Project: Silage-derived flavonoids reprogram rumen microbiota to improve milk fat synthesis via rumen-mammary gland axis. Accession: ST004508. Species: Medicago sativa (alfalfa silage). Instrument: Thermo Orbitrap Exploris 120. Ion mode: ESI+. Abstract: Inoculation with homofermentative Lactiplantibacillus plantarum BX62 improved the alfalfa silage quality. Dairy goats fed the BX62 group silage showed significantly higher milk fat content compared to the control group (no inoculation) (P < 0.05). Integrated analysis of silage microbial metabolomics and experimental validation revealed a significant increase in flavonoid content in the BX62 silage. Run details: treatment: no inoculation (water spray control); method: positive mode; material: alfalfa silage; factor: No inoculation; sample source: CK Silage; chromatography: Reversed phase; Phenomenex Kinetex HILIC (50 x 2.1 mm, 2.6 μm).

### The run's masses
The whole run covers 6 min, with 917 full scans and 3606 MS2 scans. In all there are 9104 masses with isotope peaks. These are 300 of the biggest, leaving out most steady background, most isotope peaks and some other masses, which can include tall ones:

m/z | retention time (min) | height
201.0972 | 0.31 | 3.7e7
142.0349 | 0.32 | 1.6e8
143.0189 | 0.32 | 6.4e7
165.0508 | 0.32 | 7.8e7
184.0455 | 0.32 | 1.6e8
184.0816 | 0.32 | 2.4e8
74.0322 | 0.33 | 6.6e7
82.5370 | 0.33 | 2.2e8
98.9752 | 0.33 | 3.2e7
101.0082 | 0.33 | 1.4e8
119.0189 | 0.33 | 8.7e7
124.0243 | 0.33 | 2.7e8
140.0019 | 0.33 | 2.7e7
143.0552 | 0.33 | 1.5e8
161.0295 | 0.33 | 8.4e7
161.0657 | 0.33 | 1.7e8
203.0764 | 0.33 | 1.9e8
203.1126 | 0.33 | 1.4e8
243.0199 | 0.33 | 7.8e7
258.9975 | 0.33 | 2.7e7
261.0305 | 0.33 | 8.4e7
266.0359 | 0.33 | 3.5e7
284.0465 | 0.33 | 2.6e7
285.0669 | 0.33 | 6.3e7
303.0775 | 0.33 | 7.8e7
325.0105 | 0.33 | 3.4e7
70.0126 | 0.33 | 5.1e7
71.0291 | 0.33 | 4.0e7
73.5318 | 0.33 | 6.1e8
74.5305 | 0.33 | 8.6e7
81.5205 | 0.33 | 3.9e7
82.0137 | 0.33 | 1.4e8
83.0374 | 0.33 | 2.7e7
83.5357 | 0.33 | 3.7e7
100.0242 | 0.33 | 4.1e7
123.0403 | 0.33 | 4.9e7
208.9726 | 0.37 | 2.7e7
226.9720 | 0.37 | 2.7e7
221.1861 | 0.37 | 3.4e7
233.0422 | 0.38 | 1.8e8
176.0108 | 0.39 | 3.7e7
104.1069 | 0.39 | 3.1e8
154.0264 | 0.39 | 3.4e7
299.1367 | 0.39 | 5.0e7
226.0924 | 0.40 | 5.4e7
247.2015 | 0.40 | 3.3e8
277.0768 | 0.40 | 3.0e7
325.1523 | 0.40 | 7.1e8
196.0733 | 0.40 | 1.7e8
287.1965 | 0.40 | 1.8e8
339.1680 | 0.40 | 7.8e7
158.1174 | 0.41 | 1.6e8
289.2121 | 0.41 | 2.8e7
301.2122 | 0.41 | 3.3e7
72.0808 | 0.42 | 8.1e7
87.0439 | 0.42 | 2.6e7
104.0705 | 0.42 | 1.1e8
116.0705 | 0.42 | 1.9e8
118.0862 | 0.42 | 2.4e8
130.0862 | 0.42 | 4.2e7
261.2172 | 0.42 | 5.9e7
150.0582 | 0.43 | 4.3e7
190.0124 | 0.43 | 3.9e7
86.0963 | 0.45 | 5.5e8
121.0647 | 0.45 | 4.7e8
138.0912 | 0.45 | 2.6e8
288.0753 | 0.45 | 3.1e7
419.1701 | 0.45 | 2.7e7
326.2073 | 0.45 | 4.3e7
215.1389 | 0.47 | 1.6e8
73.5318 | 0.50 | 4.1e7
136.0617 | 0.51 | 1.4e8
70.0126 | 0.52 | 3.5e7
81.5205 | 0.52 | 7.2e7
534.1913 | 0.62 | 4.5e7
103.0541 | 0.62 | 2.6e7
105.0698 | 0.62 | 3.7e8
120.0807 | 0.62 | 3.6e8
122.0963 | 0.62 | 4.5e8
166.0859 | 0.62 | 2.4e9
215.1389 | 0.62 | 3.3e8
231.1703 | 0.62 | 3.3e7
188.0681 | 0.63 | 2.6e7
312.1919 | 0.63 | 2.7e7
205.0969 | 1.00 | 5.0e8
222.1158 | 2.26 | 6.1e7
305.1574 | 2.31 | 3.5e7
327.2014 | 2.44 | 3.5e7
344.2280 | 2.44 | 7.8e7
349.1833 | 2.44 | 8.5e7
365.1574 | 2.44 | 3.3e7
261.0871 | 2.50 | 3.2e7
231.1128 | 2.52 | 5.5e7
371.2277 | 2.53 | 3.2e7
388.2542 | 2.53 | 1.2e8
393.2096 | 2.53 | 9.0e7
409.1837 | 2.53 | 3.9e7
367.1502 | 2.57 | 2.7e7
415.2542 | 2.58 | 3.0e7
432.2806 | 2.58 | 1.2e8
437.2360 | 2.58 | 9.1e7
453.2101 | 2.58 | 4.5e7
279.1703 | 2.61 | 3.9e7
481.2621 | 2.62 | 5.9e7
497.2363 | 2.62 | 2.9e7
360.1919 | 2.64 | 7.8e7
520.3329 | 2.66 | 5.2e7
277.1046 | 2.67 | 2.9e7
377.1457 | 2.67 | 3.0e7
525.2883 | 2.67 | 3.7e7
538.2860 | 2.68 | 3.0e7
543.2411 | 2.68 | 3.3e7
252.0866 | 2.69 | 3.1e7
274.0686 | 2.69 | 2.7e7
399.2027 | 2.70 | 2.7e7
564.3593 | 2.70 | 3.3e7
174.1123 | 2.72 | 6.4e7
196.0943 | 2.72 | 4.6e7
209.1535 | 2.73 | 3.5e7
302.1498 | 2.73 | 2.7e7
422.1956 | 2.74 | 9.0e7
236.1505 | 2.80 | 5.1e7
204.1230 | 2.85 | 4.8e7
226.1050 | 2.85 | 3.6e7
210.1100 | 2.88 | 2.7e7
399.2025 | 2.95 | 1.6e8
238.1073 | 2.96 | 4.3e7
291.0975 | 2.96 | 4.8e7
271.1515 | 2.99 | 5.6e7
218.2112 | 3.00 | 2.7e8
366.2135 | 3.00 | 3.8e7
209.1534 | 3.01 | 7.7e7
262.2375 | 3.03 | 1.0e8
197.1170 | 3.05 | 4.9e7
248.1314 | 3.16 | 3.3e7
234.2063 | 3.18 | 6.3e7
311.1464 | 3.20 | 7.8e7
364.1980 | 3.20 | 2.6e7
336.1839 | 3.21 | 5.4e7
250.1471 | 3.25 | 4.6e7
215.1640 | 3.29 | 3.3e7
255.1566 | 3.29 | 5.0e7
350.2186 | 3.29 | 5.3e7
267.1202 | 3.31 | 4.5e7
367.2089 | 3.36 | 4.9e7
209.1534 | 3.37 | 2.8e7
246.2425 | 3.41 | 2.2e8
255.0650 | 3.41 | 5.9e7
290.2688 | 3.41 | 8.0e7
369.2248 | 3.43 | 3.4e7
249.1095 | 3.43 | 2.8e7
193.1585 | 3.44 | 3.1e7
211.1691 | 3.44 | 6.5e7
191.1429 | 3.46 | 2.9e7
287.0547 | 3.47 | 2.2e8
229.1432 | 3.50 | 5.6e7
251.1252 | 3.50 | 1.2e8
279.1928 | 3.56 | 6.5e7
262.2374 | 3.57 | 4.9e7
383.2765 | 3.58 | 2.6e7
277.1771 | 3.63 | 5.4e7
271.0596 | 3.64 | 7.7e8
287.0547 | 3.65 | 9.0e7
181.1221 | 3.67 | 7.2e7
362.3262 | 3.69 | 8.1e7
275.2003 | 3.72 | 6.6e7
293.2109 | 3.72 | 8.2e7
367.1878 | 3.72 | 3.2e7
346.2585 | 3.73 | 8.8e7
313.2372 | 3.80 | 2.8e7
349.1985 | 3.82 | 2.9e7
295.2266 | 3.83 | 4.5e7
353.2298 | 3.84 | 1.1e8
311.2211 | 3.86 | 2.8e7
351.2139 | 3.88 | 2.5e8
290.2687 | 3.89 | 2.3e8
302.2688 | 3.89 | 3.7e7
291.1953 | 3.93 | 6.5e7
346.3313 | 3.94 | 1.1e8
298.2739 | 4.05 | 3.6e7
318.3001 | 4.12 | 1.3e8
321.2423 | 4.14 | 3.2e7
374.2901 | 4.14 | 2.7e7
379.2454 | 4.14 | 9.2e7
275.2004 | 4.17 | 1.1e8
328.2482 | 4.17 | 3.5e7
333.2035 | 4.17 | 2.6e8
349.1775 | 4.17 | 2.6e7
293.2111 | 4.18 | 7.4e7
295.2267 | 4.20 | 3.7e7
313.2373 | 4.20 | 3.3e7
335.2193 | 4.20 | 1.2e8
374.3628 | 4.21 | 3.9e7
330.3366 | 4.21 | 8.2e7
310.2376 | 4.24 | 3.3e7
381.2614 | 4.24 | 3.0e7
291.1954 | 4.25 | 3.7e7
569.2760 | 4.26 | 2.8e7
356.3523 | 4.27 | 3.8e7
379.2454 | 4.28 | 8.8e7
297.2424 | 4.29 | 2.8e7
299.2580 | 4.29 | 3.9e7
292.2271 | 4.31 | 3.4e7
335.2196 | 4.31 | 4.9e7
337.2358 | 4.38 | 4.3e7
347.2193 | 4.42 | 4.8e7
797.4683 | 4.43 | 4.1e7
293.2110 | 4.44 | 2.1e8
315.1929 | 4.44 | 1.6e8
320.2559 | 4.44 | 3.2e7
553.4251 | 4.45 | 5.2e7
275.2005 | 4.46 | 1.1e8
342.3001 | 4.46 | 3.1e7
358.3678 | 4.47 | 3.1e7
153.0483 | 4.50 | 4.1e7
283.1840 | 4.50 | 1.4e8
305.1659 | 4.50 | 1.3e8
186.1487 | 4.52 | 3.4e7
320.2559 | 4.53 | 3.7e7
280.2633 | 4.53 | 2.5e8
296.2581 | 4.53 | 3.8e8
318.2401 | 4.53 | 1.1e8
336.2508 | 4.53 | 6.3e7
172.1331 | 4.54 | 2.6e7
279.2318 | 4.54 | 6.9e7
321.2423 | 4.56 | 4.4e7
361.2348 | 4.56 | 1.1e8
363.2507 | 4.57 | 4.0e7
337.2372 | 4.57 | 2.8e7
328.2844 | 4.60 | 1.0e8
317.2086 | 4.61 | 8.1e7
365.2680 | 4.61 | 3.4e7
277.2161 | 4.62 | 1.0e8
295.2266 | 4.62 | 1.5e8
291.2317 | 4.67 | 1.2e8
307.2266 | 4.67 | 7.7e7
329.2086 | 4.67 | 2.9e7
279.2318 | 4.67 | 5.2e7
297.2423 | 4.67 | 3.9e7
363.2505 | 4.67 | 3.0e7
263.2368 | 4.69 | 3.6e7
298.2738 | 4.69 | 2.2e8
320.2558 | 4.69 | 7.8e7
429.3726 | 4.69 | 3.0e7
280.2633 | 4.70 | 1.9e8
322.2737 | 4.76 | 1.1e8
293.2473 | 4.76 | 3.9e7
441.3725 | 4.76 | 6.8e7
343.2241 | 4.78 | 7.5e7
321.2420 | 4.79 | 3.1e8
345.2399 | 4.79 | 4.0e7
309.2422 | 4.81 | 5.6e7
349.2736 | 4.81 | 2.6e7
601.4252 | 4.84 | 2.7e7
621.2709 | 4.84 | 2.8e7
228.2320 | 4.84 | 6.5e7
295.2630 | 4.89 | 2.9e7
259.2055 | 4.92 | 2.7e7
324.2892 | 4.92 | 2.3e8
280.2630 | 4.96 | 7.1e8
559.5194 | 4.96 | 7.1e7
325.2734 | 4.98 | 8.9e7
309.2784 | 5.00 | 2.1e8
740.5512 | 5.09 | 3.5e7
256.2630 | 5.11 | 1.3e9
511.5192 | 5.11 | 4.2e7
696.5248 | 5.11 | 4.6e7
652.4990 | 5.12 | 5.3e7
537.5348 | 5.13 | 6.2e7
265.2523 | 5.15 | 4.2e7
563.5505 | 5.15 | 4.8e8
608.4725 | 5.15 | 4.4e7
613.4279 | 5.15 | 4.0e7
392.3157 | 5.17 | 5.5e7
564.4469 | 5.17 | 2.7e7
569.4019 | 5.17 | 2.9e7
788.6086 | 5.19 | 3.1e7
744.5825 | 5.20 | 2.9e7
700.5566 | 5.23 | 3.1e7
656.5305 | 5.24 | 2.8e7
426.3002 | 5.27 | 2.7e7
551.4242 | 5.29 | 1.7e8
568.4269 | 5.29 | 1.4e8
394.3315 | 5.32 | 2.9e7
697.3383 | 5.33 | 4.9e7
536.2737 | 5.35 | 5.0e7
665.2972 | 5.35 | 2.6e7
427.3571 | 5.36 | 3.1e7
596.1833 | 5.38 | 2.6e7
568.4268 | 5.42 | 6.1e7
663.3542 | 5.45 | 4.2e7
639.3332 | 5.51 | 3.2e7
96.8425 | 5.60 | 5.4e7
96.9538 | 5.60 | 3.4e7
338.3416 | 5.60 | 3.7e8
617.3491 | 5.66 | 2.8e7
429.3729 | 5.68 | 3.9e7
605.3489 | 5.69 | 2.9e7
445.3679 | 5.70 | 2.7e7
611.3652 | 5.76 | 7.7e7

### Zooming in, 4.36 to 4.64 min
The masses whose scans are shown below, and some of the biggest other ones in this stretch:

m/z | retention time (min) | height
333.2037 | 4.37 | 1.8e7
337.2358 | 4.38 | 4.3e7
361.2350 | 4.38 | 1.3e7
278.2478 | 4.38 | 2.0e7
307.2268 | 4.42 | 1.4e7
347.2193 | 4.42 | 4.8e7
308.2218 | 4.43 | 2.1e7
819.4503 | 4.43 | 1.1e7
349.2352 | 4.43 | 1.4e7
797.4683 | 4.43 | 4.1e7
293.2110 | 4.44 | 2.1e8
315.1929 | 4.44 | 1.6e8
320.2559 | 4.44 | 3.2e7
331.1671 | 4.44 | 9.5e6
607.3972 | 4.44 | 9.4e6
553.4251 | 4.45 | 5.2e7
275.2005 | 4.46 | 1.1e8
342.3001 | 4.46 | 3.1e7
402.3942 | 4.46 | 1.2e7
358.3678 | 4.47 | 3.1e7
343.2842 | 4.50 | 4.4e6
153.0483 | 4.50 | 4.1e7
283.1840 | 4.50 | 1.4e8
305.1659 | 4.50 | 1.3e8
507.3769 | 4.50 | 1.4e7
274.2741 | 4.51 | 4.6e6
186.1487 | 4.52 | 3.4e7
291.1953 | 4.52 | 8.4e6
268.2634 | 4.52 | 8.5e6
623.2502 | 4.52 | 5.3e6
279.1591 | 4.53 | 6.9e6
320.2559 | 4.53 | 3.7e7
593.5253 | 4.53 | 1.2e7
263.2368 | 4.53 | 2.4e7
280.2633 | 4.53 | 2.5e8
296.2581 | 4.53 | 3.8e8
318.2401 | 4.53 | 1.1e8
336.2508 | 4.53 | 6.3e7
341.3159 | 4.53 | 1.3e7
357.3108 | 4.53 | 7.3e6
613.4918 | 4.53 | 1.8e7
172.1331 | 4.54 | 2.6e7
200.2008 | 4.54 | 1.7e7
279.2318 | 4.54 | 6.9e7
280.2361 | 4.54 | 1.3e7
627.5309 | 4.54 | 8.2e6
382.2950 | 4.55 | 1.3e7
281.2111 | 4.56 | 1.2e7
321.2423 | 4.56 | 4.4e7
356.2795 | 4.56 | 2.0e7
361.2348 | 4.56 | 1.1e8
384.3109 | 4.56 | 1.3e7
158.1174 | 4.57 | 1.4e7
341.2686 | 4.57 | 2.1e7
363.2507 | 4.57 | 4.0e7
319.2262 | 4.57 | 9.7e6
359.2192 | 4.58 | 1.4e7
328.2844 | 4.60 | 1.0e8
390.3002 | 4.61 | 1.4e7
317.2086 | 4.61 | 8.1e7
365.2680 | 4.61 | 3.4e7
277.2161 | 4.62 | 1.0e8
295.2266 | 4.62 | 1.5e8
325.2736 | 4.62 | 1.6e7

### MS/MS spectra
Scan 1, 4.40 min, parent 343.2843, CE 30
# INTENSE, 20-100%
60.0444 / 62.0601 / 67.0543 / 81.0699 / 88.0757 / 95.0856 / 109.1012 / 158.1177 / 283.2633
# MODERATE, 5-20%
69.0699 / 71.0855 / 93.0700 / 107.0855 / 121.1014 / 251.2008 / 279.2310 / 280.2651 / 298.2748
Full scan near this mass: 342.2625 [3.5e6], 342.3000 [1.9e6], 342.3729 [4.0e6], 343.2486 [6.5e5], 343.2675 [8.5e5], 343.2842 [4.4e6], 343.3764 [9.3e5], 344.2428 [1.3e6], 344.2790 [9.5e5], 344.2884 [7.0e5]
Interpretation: Ion C20H39O4+, likely [M+H]+ of C20H38O4; structure open.
Peaks:
67.0543 C5H7+
69.0699 C5H9+
71.0855 C5H11+
81.0699 C6H9+
93.0700 C7H9+
95.0856 C7H11+
107.0855 C8H11+
109.1012 C8H13+
121.1014 C9H13+
279.2310 C18H31O2+
283.2633 C18H35O2+ (C2H4O2 lost)

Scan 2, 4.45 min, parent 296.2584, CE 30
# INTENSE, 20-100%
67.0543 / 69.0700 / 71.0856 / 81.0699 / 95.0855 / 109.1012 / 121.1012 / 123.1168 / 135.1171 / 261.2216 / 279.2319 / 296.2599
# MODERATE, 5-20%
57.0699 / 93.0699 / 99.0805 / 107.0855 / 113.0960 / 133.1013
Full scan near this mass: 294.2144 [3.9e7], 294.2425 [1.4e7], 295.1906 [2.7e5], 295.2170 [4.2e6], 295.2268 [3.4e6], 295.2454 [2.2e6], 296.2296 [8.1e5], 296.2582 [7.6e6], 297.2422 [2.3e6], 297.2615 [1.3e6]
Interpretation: Ion formula C18H34NO2+; adduct and structure open.
Peaks:
57.0699 C4H9+
67.0543 C5H7+
69.0700 C5H9+
71.0856 C5H11+
81.0699 C6H9+
93.0699 C7H9+
95.0855 C7H11+
99.0805 C6H11O+
107.0855 C8H11+
109.1012 C8H13+
113.0960 C7H13O+
121.1012 C9H13+
123.1168 C9H15+
133.1013 C10H13+
135.1171 C10H15+
261.2216 C18H29O+ (H2O + NH3 lost)
279.2319 C18H31O2+ (NH3 lost)
296.2599 precursor

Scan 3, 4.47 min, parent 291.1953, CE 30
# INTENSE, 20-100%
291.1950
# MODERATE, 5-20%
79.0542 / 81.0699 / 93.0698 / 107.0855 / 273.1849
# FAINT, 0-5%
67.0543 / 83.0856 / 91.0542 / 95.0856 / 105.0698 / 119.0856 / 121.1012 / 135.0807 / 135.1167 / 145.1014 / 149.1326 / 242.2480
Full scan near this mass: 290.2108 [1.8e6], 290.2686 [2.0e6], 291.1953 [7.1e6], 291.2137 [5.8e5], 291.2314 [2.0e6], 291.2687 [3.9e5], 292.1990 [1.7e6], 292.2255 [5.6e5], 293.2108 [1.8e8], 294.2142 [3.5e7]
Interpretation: Ion formula C18H27O3+; adduct and structure open.
Peaks:
67.0543 C5H7+
79.0542 C6H7+
81.0699 C6H9+
83.0856 C6H11+
91.0542 C7H7+
93.0698 C7H9+
95.0856 C7H11+
105.0698 C8H9+
107.0855 C8H11+
119.0856 C9H11+
121.1012 C9H13+
135.0807 C9H11O+
135.1167 C10H15+
145.1014 C11H13+
149.1326 C11H17+
273.1849 C18H25O2+ (H2O lost)
291.1950 precursor

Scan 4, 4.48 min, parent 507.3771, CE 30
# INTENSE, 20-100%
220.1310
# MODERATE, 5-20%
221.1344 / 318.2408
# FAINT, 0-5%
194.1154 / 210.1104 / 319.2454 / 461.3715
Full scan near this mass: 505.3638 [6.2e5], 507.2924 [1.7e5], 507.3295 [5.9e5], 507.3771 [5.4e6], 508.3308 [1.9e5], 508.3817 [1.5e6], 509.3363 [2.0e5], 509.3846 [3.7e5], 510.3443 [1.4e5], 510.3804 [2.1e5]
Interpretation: Ranked ion formulas (unconfirmed): C27H52N2NaO5+ 0.09.

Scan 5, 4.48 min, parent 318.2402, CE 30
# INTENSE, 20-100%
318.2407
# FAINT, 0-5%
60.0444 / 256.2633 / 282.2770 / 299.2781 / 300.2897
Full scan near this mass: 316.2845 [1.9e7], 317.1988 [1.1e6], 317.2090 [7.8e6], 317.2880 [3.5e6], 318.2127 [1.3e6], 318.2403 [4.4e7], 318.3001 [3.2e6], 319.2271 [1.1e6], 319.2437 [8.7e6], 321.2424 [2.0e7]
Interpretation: Elutes with scan 2, and together they fit one molecule, C18H33NO2, as [M+H]+ there and [M+Na]+ here. The ion is then C18H33NNaO2+.
Peaks:
60.0444 C2H6NO+
318.2407 precursor

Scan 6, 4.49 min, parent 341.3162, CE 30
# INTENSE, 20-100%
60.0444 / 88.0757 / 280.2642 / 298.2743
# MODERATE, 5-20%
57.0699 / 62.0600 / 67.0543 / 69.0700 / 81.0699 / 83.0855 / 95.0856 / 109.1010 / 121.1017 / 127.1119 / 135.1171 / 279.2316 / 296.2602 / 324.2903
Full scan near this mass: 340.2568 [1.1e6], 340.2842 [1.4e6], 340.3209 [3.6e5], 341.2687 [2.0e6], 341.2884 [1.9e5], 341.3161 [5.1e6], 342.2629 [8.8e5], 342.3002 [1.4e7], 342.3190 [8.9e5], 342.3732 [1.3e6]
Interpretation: Tentative composition C20H41N2O2+.
Peaks:
57.0699 C4H9+
60.0444 C2H6NO+
62.0600 C2H8NO+
67.0543 C5H7+
69.0700 C5H9+
81.0699 C6H9+
83.0855 C6H11+
88.0757 C4H10NO+
95.0856 C7H11+
109.1010 C8H13+
121.1017 C9H13+
127.1119 C8H15O+
135.1171 C10H15+
280.2642 C18H34NO+ (C2H7NO lost)
298.2743 C18H36NO2+ (C2H5N lost)
324.2903 C20H38NO2+ (NH3 lost)

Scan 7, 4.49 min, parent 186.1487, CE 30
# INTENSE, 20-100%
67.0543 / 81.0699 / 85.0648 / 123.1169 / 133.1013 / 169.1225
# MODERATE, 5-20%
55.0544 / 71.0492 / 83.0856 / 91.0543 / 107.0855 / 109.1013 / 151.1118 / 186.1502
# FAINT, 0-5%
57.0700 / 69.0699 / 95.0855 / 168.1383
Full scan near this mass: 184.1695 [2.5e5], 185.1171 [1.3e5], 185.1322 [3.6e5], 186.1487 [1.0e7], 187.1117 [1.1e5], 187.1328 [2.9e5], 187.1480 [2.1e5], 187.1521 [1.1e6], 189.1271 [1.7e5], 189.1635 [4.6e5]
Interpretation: Ion formula C10H20NO2+; adduct and structure open.
Peaks:
55.0544 C4H7+
67.0543 C5H7+
71.0492 C4H7O+
81.0699 C6H9+
83.0856 C6H11+
85.0648 C5H9O+
91.0543 C7H7+
107.0855 C8H11+
109.1013 C8H13+ (C2H7NO2 lost)
123.1169 C9H15+ (CH5NO2 lost)
133.1013 C10H13+ (2 H2O + NH3 lost)
151.1118 C10H15O+ (H2O + NH3 lost)
169.1225 C10H17O2+ (NH3 lost)
186.1502 precursor

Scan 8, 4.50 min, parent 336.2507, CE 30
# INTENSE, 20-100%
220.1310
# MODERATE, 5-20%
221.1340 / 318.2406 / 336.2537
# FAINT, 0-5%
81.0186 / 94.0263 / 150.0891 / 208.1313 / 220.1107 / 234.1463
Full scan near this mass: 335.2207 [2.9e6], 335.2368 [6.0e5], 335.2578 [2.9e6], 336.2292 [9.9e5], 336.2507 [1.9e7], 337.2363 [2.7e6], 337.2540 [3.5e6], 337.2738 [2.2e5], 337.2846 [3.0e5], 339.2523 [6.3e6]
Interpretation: Ion formula C18H35NNaO3+; adduct and structure open. This ion alone may not settle the call.
Peaks:
220.1310 C11H19NNaO2+
318.2406 C18H33NNaO2+ (H2O lost)
336.2537 precursor

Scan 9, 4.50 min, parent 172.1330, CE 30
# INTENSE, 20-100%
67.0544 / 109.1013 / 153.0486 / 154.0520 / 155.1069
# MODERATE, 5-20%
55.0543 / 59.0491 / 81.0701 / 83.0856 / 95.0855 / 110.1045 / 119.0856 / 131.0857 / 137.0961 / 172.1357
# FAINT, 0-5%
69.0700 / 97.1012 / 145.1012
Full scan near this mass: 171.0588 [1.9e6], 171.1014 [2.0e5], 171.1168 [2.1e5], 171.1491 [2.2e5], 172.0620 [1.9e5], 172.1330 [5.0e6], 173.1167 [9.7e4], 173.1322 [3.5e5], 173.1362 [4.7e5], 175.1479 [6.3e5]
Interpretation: Ion formula C9H18NO2+; adduct and structure open.
Peaks:
55.0543 C4H7+
59.0491 C3H7O+
67.0544 C5H7+
81.0701 C6H9+ (C3H9NO2 lost)
83.0856 C6H11+ (C3H7NO2 lost)
95.0855 C7H11+ (C2H7NO2 lost)
109.1013 C8H13+ (CH5NO2 lost)
119.0856 C9H11+ (2 H2O + NH3 lost)
137.0961 C9H13O+ (H2O + NH3 lost)
155.1069 C9H15O2+ (NH3 lost)

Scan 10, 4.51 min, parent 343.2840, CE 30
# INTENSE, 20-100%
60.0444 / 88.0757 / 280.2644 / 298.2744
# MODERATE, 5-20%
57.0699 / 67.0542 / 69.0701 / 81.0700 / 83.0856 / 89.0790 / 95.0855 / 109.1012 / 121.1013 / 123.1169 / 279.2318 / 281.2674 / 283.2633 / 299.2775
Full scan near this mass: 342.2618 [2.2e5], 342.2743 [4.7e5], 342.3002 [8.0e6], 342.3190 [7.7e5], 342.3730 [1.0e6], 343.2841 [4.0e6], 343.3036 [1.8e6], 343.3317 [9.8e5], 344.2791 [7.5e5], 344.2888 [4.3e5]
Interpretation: Ion formula C20H39O4+; adduct and structure open. This ion alone may not settle the call. Some main peaks are unassigned, so the spectrum may be mixed.

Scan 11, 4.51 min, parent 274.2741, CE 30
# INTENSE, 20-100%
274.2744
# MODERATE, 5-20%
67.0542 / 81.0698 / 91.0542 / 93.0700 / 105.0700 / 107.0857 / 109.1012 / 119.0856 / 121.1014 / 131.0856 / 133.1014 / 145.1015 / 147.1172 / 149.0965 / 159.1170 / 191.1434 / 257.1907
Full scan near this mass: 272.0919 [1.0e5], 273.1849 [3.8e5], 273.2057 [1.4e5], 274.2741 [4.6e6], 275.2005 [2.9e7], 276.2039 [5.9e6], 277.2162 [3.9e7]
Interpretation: Ion C16H36NO2+, likely [M+NH4]+ of C16H32O2; structure open.

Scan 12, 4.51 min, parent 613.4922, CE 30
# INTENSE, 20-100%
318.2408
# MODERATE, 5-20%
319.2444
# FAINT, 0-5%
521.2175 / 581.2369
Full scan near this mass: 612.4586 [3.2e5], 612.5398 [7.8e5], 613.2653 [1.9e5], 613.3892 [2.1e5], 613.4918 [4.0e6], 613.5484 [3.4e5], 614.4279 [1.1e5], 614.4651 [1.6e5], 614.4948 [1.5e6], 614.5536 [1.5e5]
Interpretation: Appears at about the same time as scan 2, and together they fit one molecule, C18H33NO2, as [M+H]+ there and [2M+Na]+ here. Tentatively the lipid FA 18:2;O amide (C18H33NO2, [2M+Na]+). This ion alone may not settle the call.
Peaks:
318.2408 C18H33NNaO2+

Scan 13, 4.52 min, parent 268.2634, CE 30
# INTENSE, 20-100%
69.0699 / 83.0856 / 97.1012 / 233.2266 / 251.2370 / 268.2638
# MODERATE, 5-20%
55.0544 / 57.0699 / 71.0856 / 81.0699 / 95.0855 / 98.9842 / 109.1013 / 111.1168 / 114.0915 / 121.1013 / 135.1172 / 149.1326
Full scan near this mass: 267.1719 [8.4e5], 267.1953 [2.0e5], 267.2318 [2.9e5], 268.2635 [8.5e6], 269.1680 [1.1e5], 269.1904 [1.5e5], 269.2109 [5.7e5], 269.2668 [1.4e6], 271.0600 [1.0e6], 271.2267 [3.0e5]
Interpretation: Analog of FA 18:1 amide; mass difference -14.0157, -CH2. Likely C17H33NO, observed as [M+H]+. Reads as one CH2 fewer (demethylated form or lower homolog).
Peaks:
55.0544 C4H7+
57.0699 C4H9+
69.0699 C5H9+
71.0856 C5H11+
81.0699 C6H9+
83.0856 C6H11+
95.0855 C7H11+
97.1012 C7H13+
109.1013 C8H13+
111.1168 C8H15+
114.0915 C6H12NO+
121.1013 C9H13+
135.1172 C10H15+
233.2266 C17H29+ (H2O + NH3 lost)
251.2370 C17H31O+ (NH3 lost)
268.2638 precursor

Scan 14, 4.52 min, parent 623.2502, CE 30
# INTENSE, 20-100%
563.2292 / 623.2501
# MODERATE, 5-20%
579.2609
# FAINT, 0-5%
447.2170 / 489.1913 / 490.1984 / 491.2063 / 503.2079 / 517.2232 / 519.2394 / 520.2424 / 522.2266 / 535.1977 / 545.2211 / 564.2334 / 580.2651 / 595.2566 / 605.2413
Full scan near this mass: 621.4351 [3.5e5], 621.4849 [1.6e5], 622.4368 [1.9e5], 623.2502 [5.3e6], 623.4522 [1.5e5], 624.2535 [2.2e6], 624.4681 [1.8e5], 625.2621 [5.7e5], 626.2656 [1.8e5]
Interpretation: Ion C35H35N4O7+, likely [M+H]+ of C35H34N4O7; structure open.
Candidates for C35H34N4O7 [M+H]+, with the chance of each:
16% CCC1=C(C)c2cc3nc(cc4[nH]c(c5c6[nH]c(cc1n2)c(C)c6C(=O)OC5=O)C(CCC(=O)OC)C4C)C(C)=C3C=CC(=O)O
8% C=CC1=C(C)C2=NC1=CC1=NC(=CC3=NC4=C(C5=NC(=C2)C(C)C5CCC(=O)O)C(O)(C(=O)OC)OC(=O)C4=C3C)C(CC)=C1C (in silico)
76% not listed
Peaks:
490.1984 C27H28N3O6+
535.1977 C31H27N4O5+ (C4H8O2 lost)
563.2292 C33H31N4O5+ (C2H4O2 lost)
579.2609 C34H35N4O5+ (CO2 lost)
595.2566 C34H35N4O6+ (CO lost)
605.2413 C35H33N4O6+ (H2O lost)
623.2501 precursor

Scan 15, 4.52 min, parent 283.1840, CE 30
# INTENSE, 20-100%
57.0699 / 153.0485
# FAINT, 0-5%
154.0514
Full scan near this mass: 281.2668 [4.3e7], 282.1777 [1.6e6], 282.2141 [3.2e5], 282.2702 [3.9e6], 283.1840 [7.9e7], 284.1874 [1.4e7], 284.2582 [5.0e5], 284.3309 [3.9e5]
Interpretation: Ranked ion formulas (unconfirmed): C15H27N2OS+ 0.89. Top candidate: [M+H]+ of C15H26N2OS. Assuming C15H27N2OS+: assigned ions: 153.0485 C7H9N2S+, 57.0699 C4H9+.

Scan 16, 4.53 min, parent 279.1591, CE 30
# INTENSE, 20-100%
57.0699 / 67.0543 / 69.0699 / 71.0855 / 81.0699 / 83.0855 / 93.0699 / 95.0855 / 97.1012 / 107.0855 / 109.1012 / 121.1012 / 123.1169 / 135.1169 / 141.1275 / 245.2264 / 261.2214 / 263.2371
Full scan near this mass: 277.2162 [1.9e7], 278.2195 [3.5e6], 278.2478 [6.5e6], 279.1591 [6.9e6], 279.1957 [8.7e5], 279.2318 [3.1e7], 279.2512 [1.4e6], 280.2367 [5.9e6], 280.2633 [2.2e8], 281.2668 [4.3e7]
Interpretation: Ion C16H23O4+, likely [M+H]+ of C16H22O4; structure open. The spectrum may be mixed.
Candidates for C16H22O4 [M+H]+, with the chance of each:
28% Dibutyl phthalate, CCCCOC(=O)c1ccccc1C(=O)OCCCC
7% Diisobutyl phthalate, CC(C)COC(=O)c1ccccc1C(=O)OCC(C)C
65% not listed
Peaks:
57.0699 C4H9+
67.0543 C5H7+
69.0699 C5H9+
71.0855 C5H11+
81.0699 C6H9+
83.0855 C6H11+
93.0699 C7H9+
95.0855 C7H11+
97.1012 C7H13+
107.0855 C8H11+
109.1012 C8H13+
121.1012 C9H13+
123.1169 C9H15+
135.1169 C10H15+
141.1275 C9H17O+

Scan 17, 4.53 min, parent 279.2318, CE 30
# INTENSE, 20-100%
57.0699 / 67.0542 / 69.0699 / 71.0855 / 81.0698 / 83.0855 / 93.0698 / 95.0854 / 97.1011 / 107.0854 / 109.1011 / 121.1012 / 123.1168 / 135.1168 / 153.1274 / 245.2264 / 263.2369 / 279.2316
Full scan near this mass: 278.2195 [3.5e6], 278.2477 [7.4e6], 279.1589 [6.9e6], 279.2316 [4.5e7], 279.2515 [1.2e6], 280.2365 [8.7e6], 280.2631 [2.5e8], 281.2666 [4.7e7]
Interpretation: Appears at about the same time as scan 12, and together they fit one molecule, C18H33NO2, as [2M+Na]+ there and [M+H-NH3]+ here. The ion is then C18H31O2+.
Peaks:
57.0699 C4H9+
67.0542 C5H7+
69.0699 C5H9+
71.0855 C5H11+
81.0698 C6H9+
83.0855 C6H11+
93.0698 C7H9+
95.0854 C7H11+
97.1011 C7H13+
107.0854 C8H11+
109.1011 C8H13+
121.1012 C9H13+
123.1168 C9H15+
135.1168 C10H15+
153.1274 C10H17O+
279.2316 precursor

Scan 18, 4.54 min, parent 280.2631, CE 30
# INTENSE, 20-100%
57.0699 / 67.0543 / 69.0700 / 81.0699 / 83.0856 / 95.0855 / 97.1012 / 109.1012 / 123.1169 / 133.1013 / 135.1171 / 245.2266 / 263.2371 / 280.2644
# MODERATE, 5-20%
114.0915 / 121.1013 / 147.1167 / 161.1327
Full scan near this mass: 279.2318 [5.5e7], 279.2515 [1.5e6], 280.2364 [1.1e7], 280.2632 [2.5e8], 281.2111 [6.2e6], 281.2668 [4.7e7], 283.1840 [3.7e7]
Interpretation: Ion formula C18H34NO+; adduct and structure open.
Peaks:
57.0699 C4H9+
67.0543 C5H7+
69.0700 C5H9+
81.0699 C6H9+
83.0856 C6H11+
95.0855 C7H11+
97.1012 C7H13+
109.1012 C8H13+
114.0915 C6H12NO+
121.1013 C9H13+
123.1169 C9H15+
133.1013 C10H13+
135.1171 C10H15+
147.1167 C11H15+
245.2266 C18H29+ (H2O + NH3 lost)
263.2371 C18H31O+ (NH3 lost)
280.2644 precursor

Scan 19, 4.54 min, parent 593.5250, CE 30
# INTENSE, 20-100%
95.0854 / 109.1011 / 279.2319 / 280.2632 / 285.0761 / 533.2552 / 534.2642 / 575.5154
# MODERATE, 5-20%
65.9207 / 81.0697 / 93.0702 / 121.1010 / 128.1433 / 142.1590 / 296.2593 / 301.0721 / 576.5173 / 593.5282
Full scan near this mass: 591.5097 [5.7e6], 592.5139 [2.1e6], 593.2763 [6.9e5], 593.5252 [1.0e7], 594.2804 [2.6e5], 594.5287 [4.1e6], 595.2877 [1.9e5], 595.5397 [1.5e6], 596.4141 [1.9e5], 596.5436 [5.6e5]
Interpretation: Tentative composition C36H69N2O4+.
Peaks:
81.0697 C6H9+
93.0702 C7H9+
95.0854 C7H11+
109.1011 C8H13+
121.1010 C9H13+
128.1433 C8H18N+
142.1590 C9H20N+
279.2319 C18H31O2+
280.2632 C18H34NO+
296.2593 C18H34NO2+
575.5154 C36H67N2O3+ (H2O lost)
593.5282 precursor

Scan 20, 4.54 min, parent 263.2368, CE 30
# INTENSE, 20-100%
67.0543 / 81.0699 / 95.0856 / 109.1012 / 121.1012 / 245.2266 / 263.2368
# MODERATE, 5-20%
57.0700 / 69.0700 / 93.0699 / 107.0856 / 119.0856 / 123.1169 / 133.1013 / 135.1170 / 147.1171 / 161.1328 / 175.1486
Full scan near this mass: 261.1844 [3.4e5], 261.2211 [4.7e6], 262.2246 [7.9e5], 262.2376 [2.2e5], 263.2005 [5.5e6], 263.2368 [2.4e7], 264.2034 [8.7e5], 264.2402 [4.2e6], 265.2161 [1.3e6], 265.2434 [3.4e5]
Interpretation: Comes out with scan 18, which has this ion among its fragments, so it may be a piece formed before the scan. Going by this scan only: Ion formula C18H31O+; adduct and structure open.
Peaks:
57.0700 C4H9+
67.0543 C5H7+
69.0700 C5H9+
81.0699 C6H9+
93.0699 C7H9+
95.0856 C7H11+
107.0856 C8H11+
109.1012 C8H13+
119.0856 C9H11+
121.1012 C9H13+
123.1169 C9H15+
133.1013 C10H13+
135.1170 C10H15+
147.1171 C11H15+
161.1328 C12H17+
175.1486 C13H19+ (C5H12O lost)
245.2266 C18H29+ (H2O lost)
263.2368 precursor

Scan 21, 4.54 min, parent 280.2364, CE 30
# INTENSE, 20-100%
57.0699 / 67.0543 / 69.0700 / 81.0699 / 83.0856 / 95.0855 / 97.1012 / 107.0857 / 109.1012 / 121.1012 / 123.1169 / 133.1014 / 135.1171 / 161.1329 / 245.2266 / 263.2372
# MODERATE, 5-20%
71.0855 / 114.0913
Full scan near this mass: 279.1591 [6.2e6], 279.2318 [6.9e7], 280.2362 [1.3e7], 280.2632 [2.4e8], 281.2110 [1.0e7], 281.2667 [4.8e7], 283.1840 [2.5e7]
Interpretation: Small ions: 121.1012 C9H13+, 114.0913 C6H12NO+, 97.1012 C7H13+, 95.0855 C7H11+, 83.0856 C6H11+, 71.0855 C5H11+, 69.0700 C5H9+, 67.0543 C5H7+, 57.0699 C4H9+. The spectrum may be mixed.

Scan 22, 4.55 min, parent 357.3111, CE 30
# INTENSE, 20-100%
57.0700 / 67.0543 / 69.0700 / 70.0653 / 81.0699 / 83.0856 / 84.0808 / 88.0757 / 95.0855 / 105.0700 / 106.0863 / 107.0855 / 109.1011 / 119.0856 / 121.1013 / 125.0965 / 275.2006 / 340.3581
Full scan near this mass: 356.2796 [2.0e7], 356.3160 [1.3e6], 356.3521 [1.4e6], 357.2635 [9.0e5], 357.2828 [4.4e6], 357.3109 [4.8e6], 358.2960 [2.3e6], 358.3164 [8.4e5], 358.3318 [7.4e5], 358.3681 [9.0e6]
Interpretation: Ion formula C20H41N2O3+; adduct and structure open. This ion alone may not settle the call. The spectrum may be mixed.
Peaks:
57.0700 C4H9+
67.0543 C5H7+
69.0700 C5H9+
70.0653 C4H8N+
81.0699 C6H9+
83.0856 C6H11+
84.0808 C5H10N+
88.0757 C4H10NO+
95.0855 C7H11+
105.0700 C8H9+
106.0863 C4H12NO2+
107.0855 C8H11+
109.1011 C8H13+
119.0856 C9H11+
121.1013 C9H13+
125.0965 C8H13O+

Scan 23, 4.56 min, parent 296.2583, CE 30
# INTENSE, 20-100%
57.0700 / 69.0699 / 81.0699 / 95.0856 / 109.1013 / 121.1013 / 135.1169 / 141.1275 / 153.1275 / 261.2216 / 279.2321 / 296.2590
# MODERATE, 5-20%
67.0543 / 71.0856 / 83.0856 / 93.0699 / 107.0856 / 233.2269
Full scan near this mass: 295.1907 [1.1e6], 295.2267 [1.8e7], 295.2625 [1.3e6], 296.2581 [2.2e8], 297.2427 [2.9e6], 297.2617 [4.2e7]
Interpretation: Appears at about the same time as scan 12, and the two masses fit one molecule, C18H33NO2, as [2M+Na]+ there and [M+H]+ here. That would make the ion C18H34NO2+.
Peaks:
57.0700 C4H9+
67.0543 C5H7+
69.0699 C5H9+
71.0856 C5H11+
81.0699 C6H9+
83.0856 C6H11+
93.0699 C7H9+
95.0856 C7H11+
107.0856 C8H11+
109.1013 C8H13+
121.1013 C9H13+
135.1169 C10H15+
141.1275 C9H17O+
153.1275 C10H17O+
233.2269 C17H29+ (CH5NO2 lost)
261.2216 C18H29O+ (H2O + NH3 lost)
279.2321 C18H31O2+ (NH3 lost)
296.2590 precursor

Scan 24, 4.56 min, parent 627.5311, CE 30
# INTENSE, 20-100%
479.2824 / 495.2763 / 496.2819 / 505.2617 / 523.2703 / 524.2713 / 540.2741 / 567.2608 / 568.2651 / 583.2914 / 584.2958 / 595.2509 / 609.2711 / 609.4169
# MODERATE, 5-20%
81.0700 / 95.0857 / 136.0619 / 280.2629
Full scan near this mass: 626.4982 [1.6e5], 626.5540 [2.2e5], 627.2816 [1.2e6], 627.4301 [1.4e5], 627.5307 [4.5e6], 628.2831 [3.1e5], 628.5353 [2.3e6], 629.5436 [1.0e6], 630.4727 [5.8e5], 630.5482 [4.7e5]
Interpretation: Small ions: 136.0619 C5H6N5+, 95.0857 C7H11+, 81.0700 C6H9+. Commonly read as 136.0619 (protonated adenine), though other structures fit.

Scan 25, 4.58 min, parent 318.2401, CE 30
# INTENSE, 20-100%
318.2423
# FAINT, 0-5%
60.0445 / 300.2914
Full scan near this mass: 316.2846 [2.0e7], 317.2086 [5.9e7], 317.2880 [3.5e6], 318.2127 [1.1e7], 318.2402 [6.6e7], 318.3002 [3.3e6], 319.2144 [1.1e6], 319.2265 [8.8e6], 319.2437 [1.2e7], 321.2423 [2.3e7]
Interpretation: Comes out with scan 12, and the two masses fit one molecule, C18H33NO2, as [2M+Na]+ there and [M+Na]+ here. Tentatively the lipid FA 18:2;O amide (C18H33NO2, [M+Na]+). This ion alone may not settle the call.
Peaks:
60.0445 C2H6NO+
318.2423 precursor

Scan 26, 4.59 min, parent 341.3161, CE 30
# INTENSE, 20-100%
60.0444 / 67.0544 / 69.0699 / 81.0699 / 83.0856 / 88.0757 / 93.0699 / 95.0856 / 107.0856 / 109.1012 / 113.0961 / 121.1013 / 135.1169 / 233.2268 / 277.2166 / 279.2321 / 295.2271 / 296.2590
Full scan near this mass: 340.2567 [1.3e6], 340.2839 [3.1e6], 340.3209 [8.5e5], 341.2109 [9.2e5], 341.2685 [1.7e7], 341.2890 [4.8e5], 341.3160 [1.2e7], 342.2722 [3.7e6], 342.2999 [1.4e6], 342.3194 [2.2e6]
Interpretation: Tentative composition C20H41N2O2+. A better scan would help confirm this. The spectrum may be mixed.
Peaks:
60.0444 C2H6NO+
67.0544 C5H7+
69.0699 C5H9+
81.0699 C6H9+
83.0856 C6H11+
88.0757 C4H10NO+
93.0699 C7H9+
95.0856 C7H11+
107.0856 C8H11+
109.1012 C8H13+
113.0961 C7H13O+
121.1013 C9H13+
135.1169 C10H15+
233.2268 C17H29+
296.2590 C18H34NO2+ (C2H7N lost)

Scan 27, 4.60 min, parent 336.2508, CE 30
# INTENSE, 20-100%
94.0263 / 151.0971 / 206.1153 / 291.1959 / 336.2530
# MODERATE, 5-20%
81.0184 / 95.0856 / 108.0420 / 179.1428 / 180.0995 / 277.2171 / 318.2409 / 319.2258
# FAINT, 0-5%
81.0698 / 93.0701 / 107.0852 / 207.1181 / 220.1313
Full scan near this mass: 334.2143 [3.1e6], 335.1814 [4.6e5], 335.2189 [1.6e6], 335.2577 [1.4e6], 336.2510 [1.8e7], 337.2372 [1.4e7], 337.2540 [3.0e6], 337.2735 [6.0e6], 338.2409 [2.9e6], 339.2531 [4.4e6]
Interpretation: Tentative composition C18H35NNaO3+. This ion alone may not settle the call.
Peaks:
81.0698 C6H9+
94.0263 C3H5NNaO+
95.0856 C7H11+
107.0852 C8H11+
108.0420 C4H7NNaO+
179.1428 C12H19O+
180.0995 C8H15NNaO2+
206.1153 C10H17NNaO2+
220.1313 C11H19NNaO2+
277.2171 C18H29O2+
318.2409 C18H33NNaO2+ (H2O lost)
336.2530 precursor

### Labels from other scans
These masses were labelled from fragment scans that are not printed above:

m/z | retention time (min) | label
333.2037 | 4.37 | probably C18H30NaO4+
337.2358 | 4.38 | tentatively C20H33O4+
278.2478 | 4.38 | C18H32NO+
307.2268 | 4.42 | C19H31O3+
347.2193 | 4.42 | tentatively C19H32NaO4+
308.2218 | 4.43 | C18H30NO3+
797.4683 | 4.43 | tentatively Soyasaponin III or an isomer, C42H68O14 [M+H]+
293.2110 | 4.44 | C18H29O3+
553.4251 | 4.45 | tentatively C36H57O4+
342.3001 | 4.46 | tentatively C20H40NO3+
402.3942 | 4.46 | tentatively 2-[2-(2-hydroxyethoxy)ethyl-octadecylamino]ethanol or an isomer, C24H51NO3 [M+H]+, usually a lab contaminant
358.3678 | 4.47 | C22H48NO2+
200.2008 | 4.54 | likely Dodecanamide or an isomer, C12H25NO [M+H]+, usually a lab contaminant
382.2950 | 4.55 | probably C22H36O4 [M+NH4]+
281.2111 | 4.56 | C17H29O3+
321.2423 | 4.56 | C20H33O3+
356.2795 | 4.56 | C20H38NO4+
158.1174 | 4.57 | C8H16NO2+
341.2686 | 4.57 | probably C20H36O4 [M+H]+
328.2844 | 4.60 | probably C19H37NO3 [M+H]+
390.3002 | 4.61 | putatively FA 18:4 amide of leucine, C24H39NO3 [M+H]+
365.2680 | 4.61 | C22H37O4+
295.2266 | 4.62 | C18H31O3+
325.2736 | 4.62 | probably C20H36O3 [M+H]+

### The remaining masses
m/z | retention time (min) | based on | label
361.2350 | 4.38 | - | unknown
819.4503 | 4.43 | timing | probably [M+Na]+ of the molecule that gives 797.4683 (tentatively Soyasaponin III or an isomer)
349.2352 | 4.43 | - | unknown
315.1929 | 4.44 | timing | probably [M+Na]+ of the molecule that gives 293.2110 (C18H28O3)
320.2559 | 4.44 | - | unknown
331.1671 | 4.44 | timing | probably [M+K]+ of the molecule that gives 293.2110 (C18H28O3)
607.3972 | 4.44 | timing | probably [2M+Na]+ of the molecule that gives 293.2110 (C18H28O3)
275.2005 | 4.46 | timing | probably [M+H-H2O]+ of the molecule that gives 293.2110 (C18H28O3)
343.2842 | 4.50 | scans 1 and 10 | probably C20H38O4 [M+H]+
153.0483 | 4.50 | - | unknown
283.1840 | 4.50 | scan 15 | unknown
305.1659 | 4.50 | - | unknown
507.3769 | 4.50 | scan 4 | unknown
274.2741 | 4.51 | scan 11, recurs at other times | probably C16H32O2 [M+NH4]+ (perhaps background, or a peak's tail)
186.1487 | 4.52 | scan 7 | C10H20NO2+
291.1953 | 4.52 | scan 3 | C18H27O3+
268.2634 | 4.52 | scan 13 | probably C17H33NO [M+H]+
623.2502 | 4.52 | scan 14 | probably C35H34N4O7 [M+H]+
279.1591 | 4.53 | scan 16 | probably C16H22O4 [M+H]+ (the spectrum may be mixed)
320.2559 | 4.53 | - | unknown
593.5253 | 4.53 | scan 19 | tentatively C36H69N2O4+
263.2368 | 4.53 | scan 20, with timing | C18H31O+, probably an in-source fragment of the molecule that gives 280.2633 (C18H34NO+)
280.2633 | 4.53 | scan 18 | C18H34NO+
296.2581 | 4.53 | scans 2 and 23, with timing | probably [M+H]+ of the molecule that gives 318.2401 (tentatively FA 18:2;O amide)
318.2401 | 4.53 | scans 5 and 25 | tentatively FA 18:2;O amide, C18H33NO2 [M+Na]+
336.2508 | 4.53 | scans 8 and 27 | probably C18H35NNaO3+
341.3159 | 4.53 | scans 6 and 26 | tentatively C20H41N2O2+
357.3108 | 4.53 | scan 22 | probably C20H41N2O3+ (the spectrum may be mixed)
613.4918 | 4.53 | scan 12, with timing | probably [2M+Na]+ of the molecule that gives 318.2401 (tentatively FA 18:2;O amide)
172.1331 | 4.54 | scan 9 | C9H18NO2+
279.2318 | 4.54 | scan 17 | C18H31O2+
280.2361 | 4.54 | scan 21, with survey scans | probably an isotope peak of 279.2318
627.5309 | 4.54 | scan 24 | unknown
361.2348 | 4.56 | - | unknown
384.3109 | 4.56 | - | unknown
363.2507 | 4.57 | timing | probably [M+Na]+ of the molecule that gives 341.2686 (C20H36O4)
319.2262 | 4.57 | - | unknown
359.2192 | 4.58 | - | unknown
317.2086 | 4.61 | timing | probably [M+Na]+ of the molecule that gives 295.2266 (C18H30O3)
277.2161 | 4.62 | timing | probably [M+H-H2O]+ of the molecule that gives 295.2266 (C18H30O3)

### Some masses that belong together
- At 4.43 min, 2 masses probably come from one molecule, tentatively Soyasaponin III or an isomer (C42H68O14): 797.4683 [M+H]+ and 819.4503 [M+Na]+.
- At 4.44 min, 5 masses probably come from one molecule, C18H28O3: 293.2110 [M+H]+, 315.1929 [M+Na]+, 331.1671 [M+K]+, 275.2005 [M+H-H2O]+ and 607.3972 [2M+Na]+.
- At 4.53 min, 3 masses probably come from one molecule, tentatively FA 18:2;O amide (C18H33NO2): 318.2401 [M+Na]+, 296.2581 [M+H]+ and 613.4918 [2M+Na]+.
- At 4.57 min, 2 masses probably come from one molecule, C20H36O4: 341.2686 [M+H]+ and 363.2507 [M+Na]+.
- At 4.62 min, 3 masses probably come from one molecule, C18H30O3: 295.2266 [M+H]+, 317.2086 [M+Na]+ and 277.2161 [M+H-H2O]+.